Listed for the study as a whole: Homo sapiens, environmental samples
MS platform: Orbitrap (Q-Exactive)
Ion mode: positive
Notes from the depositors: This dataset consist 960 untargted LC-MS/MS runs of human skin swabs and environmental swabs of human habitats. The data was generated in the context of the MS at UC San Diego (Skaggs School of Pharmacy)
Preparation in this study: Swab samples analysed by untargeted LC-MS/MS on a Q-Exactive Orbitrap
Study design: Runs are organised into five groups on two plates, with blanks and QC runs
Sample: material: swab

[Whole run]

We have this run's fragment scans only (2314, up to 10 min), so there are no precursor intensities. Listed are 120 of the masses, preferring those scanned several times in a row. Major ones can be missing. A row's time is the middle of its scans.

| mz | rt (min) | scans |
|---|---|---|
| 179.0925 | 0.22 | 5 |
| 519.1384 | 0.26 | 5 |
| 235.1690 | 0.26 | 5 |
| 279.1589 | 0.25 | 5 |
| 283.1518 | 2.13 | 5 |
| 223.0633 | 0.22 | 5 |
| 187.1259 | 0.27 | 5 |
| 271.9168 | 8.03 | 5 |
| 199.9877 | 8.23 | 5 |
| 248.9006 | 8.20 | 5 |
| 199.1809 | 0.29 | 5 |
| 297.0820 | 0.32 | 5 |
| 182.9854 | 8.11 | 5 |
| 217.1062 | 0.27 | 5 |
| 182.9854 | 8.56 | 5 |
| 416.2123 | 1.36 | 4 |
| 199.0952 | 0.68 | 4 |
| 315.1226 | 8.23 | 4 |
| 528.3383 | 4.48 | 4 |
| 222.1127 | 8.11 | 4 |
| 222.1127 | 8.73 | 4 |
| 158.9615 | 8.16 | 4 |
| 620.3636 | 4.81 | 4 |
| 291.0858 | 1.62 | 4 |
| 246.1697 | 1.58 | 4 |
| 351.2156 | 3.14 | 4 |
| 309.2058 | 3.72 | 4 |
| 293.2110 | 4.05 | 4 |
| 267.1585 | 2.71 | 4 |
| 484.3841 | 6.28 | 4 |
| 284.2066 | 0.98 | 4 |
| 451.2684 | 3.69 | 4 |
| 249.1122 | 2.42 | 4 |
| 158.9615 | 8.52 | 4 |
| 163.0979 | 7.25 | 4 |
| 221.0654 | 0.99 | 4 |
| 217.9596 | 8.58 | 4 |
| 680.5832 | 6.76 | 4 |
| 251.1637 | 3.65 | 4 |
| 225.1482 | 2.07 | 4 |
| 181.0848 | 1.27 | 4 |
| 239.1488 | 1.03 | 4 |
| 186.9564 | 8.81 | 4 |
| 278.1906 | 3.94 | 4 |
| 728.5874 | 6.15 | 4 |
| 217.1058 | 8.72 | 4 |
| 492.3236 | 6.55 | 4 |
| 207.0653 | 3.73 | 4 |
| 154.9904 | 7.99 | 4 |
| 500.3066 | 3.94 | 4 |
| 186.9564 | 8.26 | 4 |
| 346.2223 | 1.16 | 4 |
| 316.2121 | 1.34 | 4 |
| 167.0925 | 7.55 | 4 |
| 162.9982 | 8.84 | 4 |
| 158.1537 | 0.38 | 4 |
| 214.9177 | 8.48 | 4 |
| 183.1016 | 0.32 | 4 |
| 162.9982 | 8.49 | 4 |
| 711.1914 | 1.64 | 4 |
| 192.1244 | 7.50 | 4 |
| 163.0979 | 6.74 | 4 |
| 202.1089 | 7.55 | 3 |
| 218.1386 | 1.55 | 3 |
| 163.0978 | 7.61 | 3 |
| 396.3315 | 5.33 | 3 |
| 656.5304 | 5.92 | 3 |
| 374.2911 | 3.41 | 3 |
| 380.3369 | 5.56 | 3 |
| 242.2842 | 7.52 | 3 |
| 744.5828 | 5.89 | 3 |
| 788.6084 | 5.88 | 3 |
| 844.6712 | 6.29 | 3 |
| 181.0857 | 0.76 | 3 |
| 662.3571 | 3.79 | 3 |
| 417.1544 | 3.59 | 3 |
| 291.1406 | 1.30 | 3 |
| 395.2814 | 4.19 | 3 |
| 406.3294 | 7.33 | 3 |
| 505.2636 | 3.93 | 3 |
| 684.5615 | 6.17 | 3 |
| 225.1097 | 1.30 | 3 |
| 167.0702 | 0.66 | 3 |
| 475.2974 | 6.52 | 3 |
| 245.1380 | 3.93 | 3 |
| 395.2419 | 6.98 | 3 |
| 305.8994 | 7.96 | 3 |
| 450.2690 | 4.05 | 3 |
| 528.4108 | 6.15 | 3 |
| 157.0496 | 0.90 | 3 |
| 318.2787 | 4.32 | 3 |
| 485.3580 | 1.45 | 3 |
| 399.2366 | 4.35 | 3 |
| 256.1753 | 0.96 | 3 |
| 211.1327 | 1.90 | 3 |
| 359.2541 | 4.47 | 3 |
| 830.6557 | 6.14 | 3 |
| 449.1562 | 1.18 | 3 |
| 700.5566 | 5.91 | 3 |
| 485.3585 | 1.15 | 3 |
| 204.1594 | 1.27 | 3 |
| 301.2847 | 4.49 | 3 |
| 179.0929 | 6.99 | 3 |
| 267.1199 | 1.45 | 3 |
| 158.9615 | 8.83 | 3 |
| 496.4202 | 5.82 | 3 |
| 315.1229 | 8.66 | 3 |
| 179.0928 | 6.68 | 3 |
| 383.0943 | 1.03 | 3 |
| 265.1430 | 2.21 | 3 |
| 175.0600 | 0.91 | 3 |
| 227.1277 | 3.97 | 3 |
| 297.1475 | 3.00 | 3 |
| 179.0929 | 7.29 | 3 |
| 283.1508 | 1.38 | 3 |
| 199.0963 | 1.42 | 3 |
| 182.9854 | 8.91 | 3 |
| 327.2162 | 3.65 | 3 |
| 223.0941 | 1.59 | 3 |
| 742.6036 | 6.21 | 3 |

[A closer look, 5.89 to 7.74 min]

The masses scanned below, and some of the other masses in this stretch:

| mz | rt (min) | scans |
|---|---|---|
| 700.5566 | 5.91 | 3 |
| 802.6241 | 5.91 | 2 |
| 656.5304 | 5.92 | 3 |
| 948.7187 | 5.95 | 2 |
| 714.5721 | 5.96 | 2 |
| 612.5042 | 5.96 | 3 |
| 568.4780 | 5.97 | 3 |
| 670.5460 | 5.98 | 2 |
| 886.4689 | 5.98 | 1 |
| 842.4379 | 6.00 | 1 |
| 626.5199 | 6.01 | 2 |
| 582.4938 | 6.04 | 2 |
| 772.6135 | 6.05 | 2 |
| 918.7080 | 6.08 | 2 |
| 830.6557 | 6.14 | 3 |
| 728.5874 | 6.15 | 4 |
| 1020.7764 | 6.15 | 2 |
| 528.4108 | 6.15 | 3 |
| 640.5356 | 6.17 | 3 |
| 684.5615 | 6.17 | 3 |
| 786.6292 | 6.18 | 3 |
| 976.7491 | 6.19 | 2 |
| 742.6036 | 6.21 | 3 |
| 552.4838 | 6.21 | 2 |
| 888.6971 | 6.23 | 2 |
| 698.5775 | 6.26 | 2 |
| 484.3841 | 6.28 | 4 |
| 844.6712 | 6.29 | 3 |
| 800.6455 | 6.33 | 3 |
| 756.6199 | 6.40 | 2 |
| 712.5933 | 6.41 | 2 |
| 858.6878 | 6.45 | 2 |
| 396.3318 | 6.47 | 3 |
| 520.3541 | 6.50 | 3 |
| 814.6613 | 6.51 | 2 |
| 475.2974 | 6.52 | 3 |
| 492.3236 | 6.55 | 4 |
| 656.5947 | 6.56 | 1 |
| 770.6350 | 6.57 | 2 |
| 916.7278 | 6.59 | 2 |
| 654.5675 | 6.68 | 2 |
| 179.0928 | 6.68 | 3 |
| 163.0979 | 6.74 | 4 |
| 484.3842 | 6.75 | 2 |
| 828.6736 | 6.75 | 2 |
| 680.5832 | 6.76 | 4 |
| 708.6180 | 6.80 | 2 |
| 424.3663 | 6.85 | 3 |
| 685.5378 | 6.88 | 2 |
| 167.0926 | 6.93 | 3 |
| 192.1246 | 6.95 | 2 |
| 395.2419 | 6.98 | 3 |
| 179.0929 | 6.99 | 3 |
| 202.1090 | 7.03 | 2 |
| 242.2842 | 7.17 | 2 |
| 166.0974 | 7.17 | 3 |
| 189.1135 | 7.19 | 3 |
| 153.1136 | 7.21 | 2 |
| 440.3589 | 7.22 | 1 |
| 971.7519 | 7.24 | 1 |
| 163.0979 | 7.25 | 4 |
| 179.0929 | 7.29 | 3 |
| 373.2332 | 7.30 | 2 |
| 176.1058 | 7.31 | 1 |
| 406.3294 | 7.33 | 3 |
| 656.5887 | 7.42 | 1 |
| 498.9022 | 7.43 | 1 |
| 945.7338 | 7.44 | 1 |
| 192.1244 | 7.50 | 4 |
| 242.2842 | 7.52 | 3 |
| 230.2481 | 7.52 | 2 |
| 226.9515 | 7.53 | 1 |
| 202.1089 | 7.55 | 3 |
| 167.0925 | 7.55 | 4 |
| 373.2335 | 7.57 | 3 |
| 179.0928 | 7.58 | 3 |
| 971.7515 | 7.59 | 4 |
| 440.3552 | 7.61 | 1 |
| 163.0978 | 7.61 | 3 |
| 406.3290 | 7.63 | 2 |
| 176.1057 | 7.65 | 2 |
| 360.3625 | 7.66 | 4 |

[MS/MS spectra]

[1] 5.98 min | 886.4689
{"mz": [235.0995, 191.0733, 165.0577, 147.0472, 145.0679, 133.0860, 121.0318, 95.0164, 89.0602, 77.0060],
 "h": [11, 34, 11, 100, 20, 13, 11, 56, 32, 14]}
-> Small ions: 89.0602 C4H9O2+.

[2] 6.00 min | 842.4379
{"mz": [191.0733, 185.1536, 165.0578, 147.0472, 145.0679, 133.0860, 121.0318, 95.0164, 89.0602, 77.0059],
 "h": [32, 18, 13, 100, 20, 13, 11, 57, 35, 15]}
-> Small ions: 89.0602 C4H9O2+.

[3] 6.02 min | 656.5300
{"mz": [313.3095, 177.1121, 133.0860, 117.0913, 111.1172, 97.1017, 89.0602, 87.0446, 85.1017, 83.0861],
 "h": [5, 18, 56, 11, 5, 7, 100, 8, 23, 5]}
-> Tentatively CCCCCCCCCCCCCCCCOCCOCCOCCOCCOCCOCCOCCOCCOCCO or a related isomer (C34H70O10, [M+NH4]+). (p = 0.67). Likely class: Organooxygen compounds.
Peak assignments:
83.0861 = C6H11+
85.1017 = C6H13+
87.0446 = C4H7O2+
97.1017 = C7H13+
111.1172 = C8H15+
117.0913 = C6H13O2+
313.3095 = C20H41O2+

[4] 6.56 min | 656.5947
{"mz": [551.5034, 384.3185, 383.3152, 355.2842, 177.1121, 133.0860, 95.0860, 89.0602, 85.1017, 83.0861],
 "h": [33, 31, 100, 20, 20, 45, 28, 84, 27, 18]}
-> Small ions: 95.0860 C7H11+, 89.0602 C4H9O2+, 85.1017 C6H13+, 83.0861 C6H11+.

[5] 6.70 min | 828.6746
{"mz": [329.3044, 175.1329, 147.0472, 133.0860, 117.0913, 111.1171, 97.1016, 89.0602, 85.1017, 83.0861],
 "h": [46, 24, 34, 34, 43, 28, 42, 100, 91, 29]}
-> Ion formula probably C44H94NO12+. This scan alone may not settle the call. (p = 0.70).
Peak assignments:
83.0861 = C6H11+
85.1017 = C6H13+
97.1016 = C7H13+
111.1171 = C8H15+
117.0913 = C6H13O2+
175.1329 = C9H19O3+
329.3044 = C20H41O3+

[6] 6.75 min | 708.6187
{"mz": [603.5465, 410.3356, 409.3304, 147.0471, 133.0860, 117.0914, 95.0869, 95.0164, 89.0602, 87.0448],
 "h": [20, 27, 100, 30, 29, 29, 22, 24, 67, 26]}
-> Small ions: 117.0914 C6H13O2+, 89.0602 C4H9O2+, 87.0448 C4H7O2+.

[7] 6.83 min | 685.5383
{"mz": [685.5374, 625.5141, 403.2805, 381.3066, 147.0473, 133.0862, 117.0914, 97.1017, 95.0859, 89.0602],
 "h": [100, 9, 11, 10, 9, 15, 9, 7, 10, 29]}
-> Composition C41H74NaO6+; not identified further. This scan alone may not settle the call.

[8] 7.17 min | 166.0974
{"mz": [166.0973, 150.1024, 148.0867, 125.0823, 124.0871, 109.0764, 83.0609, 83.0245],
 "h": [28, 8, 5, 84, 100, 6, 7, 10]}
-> Ion C8H12N3O+, likely [M+H]+ of C8H11N3O; structure open. (p = 0.87).
Peak assignments:
83.0245 = C3H3N2O+ (loss of C5H9N)
83.0609 = C4H7N2+ (loss of C4H5NO)
109.0764 = C6H9N2+ (loss of C2H3NO)
124.0871 = C6H10N3+ (loss of C2H2O)
148.0867 = C8H10N3+ (loss of H2O)
166.0973 = C8H12N3O+ (precursor)
Possible structures for C8H11N3O [M+H]+ (probability):
N-(2,5-dimethylpyrimidin-4-yl)acetamide, CC(=O)Nc1nc(C)ncc1C (in silico), p=9%
CC(=O)Nc1cnc(C)nc1C (in silico), p=4%
CC(=O)Nc1nc(C)cnc1C (in silico), p=4%
none of these, p=83%

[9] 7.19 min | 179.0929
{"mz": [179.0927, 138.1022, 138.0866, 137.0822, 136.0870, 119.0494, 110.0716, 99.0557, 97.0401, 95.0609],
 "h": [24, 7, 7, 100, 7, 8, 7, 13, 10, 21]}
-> Ion C8H11N4O+, likely [M+H]+ of C8H10N4O; structure open. (p = 0.83).
Peak assignments:
95.0609 = C5H7N2+ (loss of C3H4N2O)
97.0401 = C4H5N2O+ (loss of C4H6N2)
99.0557 = C4H7N2O+ (loss of C4H4N2)
110.0716 = C5H8N3+ (loss of C3H3NO)
136.0870 = C7H10N3+ (loss of HNCO)
137.0822 = C6H9N4+ (loss of C2H2O)
179.0927 = C8H11N4O+ (precursor)

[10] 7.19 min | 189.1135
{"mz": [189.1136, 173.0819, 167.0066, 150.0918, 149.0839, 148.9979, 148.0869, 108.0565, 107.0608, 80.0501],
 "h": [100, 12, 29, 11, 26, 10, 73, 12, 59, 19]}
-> Ion formula probably C10H13N4+. (p = 0.88).
Peak assignments:
80.0501 = C5H6N+
107.0608 = C6H7N2+ (loss of C4H6N2)
108.0565 = C5H6N3+ (loss of C5H7N)
148.0869 = C8H10N3+ (loss of C2H3N)
173.0819 = C9H9N4+ (loss of CH4)
189.1136 = C10H13N4+ (precursor)

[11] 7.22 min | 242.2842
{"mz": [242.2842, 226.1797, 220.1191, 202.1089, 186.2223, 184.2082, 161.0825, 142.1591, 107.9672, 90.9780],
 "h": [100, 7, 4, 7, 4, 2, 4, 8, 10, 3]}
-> Ion formula probably C16H36N+.

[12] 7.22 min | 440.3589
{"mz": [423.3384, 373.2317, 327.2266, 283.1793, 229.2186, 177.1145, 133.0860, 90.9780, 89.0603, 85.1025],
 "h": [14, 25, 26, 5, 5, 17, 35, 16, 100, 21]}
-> Ion C22H50NO7+, likely [M+NH4]+ of C22H46O7; structure open. (p = 0.86). Likely class: Organooxygen compounds.
Peak assignments:
89.0603 = C4H9O2+
177.1145 = C11H15NO+•
Possible structures for C22H46O7 [M+NH4]+ (probability):
CCCCCCCCCCOCCOCCOCCOCCOCCOCCO, p=32%
CC(C)CCCCCCCOCCOCCOCCOCCOCCOCCO, p=4%
none of these, p=64%

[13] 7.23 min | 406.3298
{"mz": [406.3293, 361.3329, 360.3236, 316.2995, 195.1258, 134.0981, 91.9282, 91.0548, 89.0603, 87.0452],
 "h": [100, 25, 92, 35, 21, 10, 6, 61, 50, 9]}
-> Ion formula probably C23H45NNaO3+. This scan alone may not settle the call. (p = 0.80).
Peak assignments:
91.0548 = C7H7+
316.2995 = C22H38N+
360.3236 = C22H43NNaO+ (loss of CH2O2)
406.3293 = C23H45NNaO3+ (precursor)

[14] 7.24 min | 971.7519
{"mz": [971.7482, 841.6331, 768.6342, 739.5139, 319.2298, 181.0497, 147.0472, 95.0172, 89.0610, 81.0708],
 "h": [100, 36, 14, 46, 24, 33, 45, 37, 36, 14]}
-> Unknown.

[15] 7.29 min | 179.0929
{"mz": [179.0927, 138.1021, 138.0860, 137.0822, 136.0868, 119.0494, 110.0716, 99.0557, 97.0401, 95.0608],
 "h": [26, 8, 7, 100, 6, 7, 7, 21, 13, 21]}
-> Ion C8H11N4O+, likely [M+H]+ of C8H10N4O; structure open. (p = 0.82).
Peak assignments:
95.0608 = C5H7N2+ (loss of C3H4N2O)
97.0401 = C4H5N2O+ (loss of C4H6N2)
99.0557 = C4H7N2O+ (loss of C4H4N2)
110.0716 = C5H8N3+ (loss of C3H3NO)
136.0868 = C7H10N3+ (loss of HNCO)
137.0822 = C6H9N4+ (loss of C2H2O)
179.0927 = C8H11N4O+ (precursor)

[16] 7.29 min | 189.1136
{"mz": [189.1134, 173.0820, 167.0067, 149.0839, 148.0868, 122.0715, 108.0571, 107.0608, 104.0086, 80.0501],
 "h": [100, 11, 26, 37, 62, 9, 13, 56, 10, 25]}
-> Ion formula probably C10H13N4+. (p = 0.88).
Peak assignments:
80.0501 = C5H6N+
107.0608 = C6H7N2+ (loss of C4H6N2)
122.0715 = C6H8N3+ (loss of C4H5N)
148.0868 = C8H10N3+ (loss of C2H3N)
173.0820 = C9H9N4+ (loss of CH4)
189.1134 = C10H13N4+ (precursor)

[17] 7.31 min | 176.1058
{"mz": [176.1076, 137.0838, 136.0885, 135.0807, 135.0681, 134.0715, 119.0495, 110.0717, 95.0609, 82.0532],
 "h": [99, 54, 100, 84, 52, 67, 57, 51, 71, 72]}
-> Small ions: 135.0807 C9H11O+, 134.0715 C7H8N3+.

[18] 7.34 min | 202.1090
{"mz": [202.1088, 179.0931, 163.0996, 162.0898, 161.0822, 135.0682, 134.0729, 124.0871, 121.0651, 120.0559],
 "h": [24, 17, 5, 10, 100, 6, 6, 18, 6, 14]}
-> Composition C10H12N5+; not identified further. This scan alone may not settle the call. (p = 0.93).
Peak assignments:
120.0559 = C6H6N3+ (loss of C4H6N2)
124.0871 = C6H10N3+ (loss of C4H2N2)
161.0822 = C8H9N4+ (loss of C2H3N)
162.0898 = C8H10N4+•
202.1088 = C10H12N5+ (precursor)

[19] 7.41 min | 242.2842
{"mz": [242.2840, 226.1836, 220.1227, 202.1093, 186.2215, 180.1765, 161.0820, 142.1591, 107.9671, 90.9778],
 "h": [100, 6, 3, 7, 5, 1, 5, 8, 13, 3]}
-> Composition C16H36N+; not identified further.

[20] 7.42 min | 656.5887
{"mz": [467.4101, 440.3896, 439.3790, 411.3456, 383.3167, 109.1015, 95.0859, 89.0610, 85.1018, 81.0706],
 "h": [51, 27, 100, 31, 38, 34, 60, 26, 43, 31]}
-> Small ions: 109.1015 C8H13+, 95.0859 C7H11+, 85.1018 C6H13+, 81.0706 C6H9+.

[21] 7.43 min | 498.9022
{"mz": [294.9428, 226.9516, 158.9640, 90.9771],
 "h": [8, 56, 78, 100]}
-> Reads as salt cluster ion. (p = 0.96)

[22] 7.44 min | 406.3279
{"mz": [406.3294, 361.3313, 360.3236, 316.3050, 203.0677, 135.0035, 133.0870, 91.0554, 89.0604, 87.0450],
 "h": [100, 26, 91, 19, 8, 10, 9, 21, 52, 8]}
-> Ion formula probably C23H45NNaO3+. This scan alone may not settle the call. (p = 0.70).
Peak assignments:
87.0450 = C4H7O2+
360.3236 = C22H43NNaO+ (loss of CH2O2)
406.3294 = C23H45NNaO3+ (precursor)

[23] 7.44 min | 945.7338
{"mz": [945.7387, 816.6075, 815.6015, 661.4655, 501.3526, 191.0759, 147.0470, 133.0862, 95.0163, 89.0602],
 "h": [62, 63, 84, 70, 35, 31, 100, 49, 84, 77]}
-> Small ions: 89.0602 C4H9O2+.

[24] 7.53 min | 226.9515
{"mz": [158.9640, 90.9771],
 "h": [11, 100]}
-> Reads as salt cluster ion. (p = 0.97)

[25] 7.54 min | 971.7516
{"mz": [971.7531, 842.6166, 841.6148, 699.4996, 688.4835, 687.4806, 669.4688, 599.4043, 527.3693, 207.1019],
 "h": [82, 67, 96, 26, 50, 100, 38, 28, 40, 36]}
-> Not annotated.

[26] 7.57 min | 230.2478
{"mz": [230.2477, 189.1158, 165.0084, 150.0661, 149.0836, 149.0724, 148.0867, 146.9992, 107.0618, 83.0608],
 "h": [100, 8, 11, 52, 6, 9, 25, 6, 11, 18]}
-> Ion formula probably C14H32NO+. This scan alone may not settle the call.

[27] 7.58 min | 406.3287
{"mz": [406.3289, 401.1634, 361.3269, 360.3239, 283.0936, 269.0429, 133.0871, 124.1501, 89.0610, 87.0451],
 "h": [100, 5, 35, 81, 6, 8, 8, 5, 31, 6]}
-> Ion formula probably C23H45NNaO3+. This scan alone may not settle the call. (p = 0.85).
Peak assignments:
87.0451 = C4H7O2+
360.3239 = C22H43NNaO+ (loss of CH2O2)
406.3289 = C23H45NNaO3+ (precursor)
Possible structures for C23H45NO3 [M+Na]+ (probability):
11-(dodecanoylamino)undecanoic acid, CCCCCCCCCCCC(=O)NCCCCCCCCCCC(=O)O, p=7%
methyl 4-(octadecylamino)-4-oxobutanoate, CCCCCCCCCCCCCCCCCCNC(=O)CCC(=O)OC, p=3%
none of these, p=90%

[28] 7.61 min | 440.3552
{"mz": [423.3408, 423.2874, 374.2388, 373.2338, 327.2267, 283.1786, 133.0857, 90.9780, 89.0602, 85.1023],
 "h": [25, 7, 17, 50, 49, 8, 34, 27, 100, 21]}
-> Ion C22H50NO7+, likely [M+NH4]+ of C22H46O7; structure open.

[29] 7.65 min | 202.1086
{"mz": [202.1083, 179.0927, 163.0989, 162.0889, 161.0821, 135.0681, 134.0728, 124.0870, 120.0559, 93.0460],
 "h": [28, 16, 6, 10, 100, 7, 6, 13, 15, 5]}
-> Ion formula probably C10H12N5+. This scan alone may not settle the call. (p = 0.84).
Peak assignments:
120.0559 = C6H6N3+ (loss of C4H6N2)
124.0870 = C6H10N3+ (loss of C4H2N2)
161.0821 = C8H9N4+ (loss of C2H3N)
163.0989 = C8H11N4+ (loss of C2HN)
202.1083 = C10H12N5+ (precursor)

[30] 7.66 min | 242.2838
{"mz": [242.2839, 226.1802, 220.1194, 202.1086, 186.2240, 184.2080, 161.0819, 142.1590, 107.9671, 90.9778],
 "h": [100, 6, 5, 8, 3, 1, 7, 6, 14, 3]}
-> Composition C16H36N+; not identified further.

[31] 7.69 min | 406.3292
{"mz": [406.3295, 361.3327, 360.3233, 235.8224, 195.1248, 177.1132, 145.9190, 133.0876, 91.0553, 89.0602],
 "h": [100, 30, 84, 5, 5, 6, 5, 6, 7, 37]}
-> Ion formula probably C23H45NNaO3+. This scan alone may not settle the call. (p = 0.69).
Peak assignments:
91.0553 = C7H7+
360.3233 = C22H43NNaO+ (loss of CH2O2)
406.3295 = C23H45NNaO3+ (precursor)

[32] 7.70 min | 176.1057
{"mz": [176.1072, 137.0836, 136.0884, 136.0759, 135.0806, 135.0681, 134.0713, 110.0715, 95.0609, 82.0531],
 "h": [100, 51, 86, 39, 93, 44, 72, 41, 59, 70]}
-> Small ions: 136.0759 C8H10NO+, 135.0806 C9H11O+, 134.0713 C7H8N3+, 110.0715 C5H8N3+.

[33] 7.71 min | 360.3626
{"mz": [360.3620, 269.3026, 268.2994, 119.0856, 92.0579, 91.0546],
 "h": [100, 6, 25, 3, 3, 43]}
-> [M]+ of C25H46N; probably Cetalkonium, CCCCCCCCCCCCCCCC[N+](C)(C)Cc1ccccc1 or a near isomer. (p = 0.71). Likely class: Benzene and substituted derivatives.
Peak assignments:
91.0546 = C7H7+
119.0856 = C9H11+
268.2994 = C18H38N+ (loss of C7H8)
360.3620 = C25H46N+ (precursor)

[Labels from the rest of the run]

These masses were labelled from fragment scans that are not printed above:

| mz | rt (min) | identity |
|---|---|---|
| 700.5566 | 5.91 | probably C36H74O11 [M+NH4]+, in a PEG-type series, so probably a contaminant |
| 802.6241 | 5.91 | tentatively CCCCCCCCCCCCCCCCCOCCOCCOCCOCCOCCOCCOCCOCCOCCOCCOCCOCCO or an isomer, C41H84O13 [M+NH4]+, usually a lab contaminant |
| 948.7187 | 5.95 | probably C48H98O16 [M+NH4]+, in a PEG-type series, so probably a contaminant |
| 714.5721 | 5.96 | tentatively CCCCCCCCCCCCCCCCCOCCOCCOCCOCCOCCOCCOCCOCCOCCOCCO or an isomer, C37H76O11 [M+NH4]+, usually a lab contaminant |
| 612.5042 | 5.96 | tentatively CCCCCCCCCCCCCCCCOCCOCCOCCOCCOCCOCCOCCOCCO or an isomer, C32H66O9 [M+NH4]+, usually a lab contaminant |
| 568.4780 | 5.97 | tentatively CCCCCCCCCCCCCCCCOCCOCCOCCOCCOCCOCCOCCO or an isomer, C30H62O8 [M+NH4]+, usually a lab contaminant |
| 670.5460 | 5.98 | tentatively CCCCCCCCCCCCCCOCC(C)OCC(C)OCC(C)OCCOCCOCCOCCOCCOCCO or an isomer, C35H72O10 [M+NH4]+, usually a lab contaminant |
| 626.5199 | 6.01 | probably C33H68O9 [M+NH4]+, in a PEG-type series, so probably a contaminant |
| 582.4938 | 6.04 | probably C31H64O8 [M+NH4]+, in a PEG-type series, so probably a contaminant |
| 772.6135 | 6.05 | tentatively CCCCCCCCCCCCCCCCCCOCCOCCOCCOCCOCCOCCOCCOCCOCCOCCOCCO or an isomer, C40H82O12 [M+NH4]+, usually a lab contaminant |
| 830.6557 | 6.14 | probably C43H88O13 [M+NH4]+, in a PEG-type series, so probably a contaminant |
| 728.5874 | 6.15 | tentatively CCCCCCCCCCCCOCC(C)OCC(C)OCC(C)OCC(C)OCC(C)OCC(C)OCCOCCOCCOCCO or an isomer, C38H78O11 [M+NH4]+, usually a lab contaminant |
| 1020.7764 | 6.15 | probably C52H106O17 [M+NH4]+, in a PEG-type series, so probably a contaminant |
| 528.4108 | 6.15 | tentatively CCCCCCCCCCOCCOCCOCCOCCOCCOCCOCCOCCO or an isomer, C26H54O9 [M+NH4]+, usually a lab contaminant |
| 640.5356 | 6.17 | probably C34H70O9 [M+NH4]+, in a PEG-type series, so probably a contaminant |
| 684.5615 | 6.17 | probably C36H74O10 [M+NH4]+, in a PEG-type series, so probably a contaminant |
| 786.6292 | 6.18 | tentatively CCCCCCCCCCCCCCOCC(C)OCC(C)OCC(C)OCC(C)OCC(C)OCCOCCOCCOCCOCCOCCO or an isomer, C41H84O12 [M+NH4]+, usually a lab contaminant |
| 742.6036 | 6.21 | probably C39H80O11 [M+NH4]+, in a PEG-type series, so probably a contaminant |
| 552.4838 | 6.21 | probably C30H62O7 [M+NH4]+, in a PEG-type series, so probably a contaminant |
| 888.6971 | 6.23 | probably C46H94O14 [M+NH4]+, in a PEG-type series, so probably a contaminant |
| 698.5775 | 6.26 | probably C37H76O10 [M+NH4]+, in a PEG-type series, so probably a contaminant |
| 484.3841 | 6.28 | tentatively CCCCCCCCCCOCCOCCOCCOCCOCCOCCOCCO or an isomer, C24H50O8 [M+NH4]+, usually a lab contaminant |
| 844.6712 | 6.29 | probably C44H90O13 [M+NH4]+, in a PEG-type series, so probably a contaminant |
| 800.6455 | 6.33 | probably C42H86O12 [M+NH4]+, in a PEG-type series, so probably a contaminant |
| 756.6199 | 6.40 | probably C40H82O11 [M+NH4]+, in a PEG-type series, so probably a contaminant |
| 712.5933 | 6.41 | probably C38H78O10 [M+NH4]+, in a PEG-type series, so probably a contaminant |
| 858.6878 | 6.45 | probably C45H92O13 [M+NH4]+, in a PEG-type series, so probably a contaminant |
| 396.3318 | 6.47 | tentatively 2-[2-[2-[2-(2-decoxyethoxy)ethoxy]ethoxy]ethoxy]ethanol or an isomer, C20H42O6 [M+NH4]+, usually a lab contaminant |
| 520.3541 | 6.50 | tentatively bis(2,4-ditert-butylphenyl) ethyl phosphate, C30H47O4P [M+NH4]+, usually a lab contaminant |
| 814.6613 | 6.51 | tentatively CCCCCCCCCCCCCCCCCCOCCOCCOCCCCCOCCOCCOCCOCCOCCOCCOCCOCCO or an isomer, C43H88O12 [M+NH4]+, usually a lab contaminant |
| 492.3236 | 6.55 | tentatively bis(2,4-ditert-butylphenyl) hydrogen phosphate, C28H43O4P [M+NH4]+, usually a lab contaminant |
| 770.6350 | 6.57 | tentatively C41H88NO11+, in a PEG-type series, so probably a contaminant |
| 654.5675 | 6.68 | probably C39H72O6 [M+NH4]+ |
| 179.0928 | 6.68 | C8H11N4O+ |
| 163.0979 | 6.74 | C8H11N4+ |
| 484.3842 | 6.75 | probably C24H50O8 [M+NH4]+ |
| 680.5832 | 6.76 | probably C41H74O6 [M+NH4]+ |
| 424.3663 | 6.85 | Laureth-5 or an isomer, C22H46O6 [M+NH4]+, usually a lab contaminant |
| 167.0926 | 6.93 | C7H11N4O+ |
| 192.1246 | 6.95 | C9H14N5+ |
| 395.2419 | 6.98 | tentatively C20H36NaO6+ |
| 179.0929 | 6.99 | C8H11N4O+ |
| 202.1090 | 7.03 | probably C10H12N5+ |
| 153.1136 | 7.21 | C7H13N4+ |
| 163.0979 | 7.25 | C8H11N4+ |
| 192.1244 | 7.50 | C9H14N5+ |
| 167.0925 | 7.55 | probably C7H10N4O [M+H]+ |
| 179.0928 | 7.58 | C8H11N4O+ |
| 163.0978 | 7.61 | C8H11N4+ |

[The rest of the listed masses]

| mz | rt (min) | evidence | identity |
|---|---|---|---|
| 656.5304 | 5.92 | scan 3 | tentatively CCCCCCCCCCCCCCCCOCCOCCOCCOCCOCCOCCOCCOCCOCCO or an isomer, C34H70O10 [M+NH4]+, usually a lab contaminant |
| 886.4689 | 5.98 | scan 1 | unassigned |
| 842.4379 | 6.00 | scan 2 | unassigned |
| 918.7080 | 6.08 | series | probably a PEG-type polymer or detergent, in a series with steps of C2H4O |
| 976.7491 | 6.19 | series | probably a PEG-type polymer or detergent, in a series with steps of C2H4O |
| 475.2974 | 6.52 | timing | probably [M+H]+ of the molecule that gives 492.3236 (C28H43O4P), usually a lab contaminant |
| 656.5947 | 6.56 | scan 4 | unassigned |
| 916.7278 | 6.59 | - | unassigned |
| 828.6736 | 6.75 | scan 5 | tentatively C44H94NO12+ |
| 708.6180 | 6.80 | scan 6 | unassigned |
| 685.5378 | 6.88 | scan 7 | probably C41H74NaO6+ |
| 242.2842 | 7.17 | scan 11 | tentatively C16H36N+ |
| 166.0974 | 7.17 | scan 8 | probably C8H11N3O [M+H]+ |
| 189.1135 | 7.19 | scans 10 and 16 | tentatively C10H13N4+ |
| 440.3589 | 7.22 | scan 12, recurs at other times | probably C22H46O7 [M+NH4]+ (perhaps background, or a peak's tail) |
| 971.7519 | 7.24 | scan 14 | unassigned |
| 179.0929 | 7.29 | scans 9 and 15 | probably C8H10N4O [M+H]+ |
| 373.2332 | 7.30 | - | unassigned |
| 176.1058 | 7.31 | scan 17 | unassigned |
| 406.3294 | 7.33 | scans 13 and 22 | tentatively C23H45NNaO3+ |
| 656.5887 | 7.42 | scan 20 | unassigned |
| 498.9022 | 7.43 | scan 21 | probably a salt cluster ion |
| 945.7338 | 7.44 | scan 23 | unassigned |
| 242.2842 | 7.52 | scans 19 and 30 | probably C16H36N+ |
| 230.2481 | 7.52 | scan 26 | tentatively C14H32NO+ |
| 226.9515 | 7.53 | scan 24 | probably a salt cluster ion |
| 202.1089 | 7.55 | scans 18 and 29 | probably C10H12N5+ |
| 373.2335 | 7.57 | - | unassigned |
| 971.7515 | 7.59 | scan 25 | unassigned |
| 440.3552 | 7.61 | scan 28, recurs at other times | probably C22H46O7 [M+NH4]+ (perhaps background, or a peak's tail) |
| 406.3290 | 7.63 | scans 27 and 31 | tentatively C23H45NNaO3+ |
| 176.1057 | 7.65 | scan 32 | unassigned |
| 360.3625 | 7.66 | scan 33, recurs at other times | likely Cetalkonium or an isomer, C25H46N [M]+, usually a lab contaminant (perhaps background, or a peak's tail) |

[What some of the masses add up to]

- At 6.55 min, 2 masses probably come from one molecule, tentatively bis(2,4-ditert-butylphenyl) hydrogen phosphate (C28H43O4P), usually a lab contaminant: 492.3236 [M+NH4]+ and 475.2974 [M+H]+.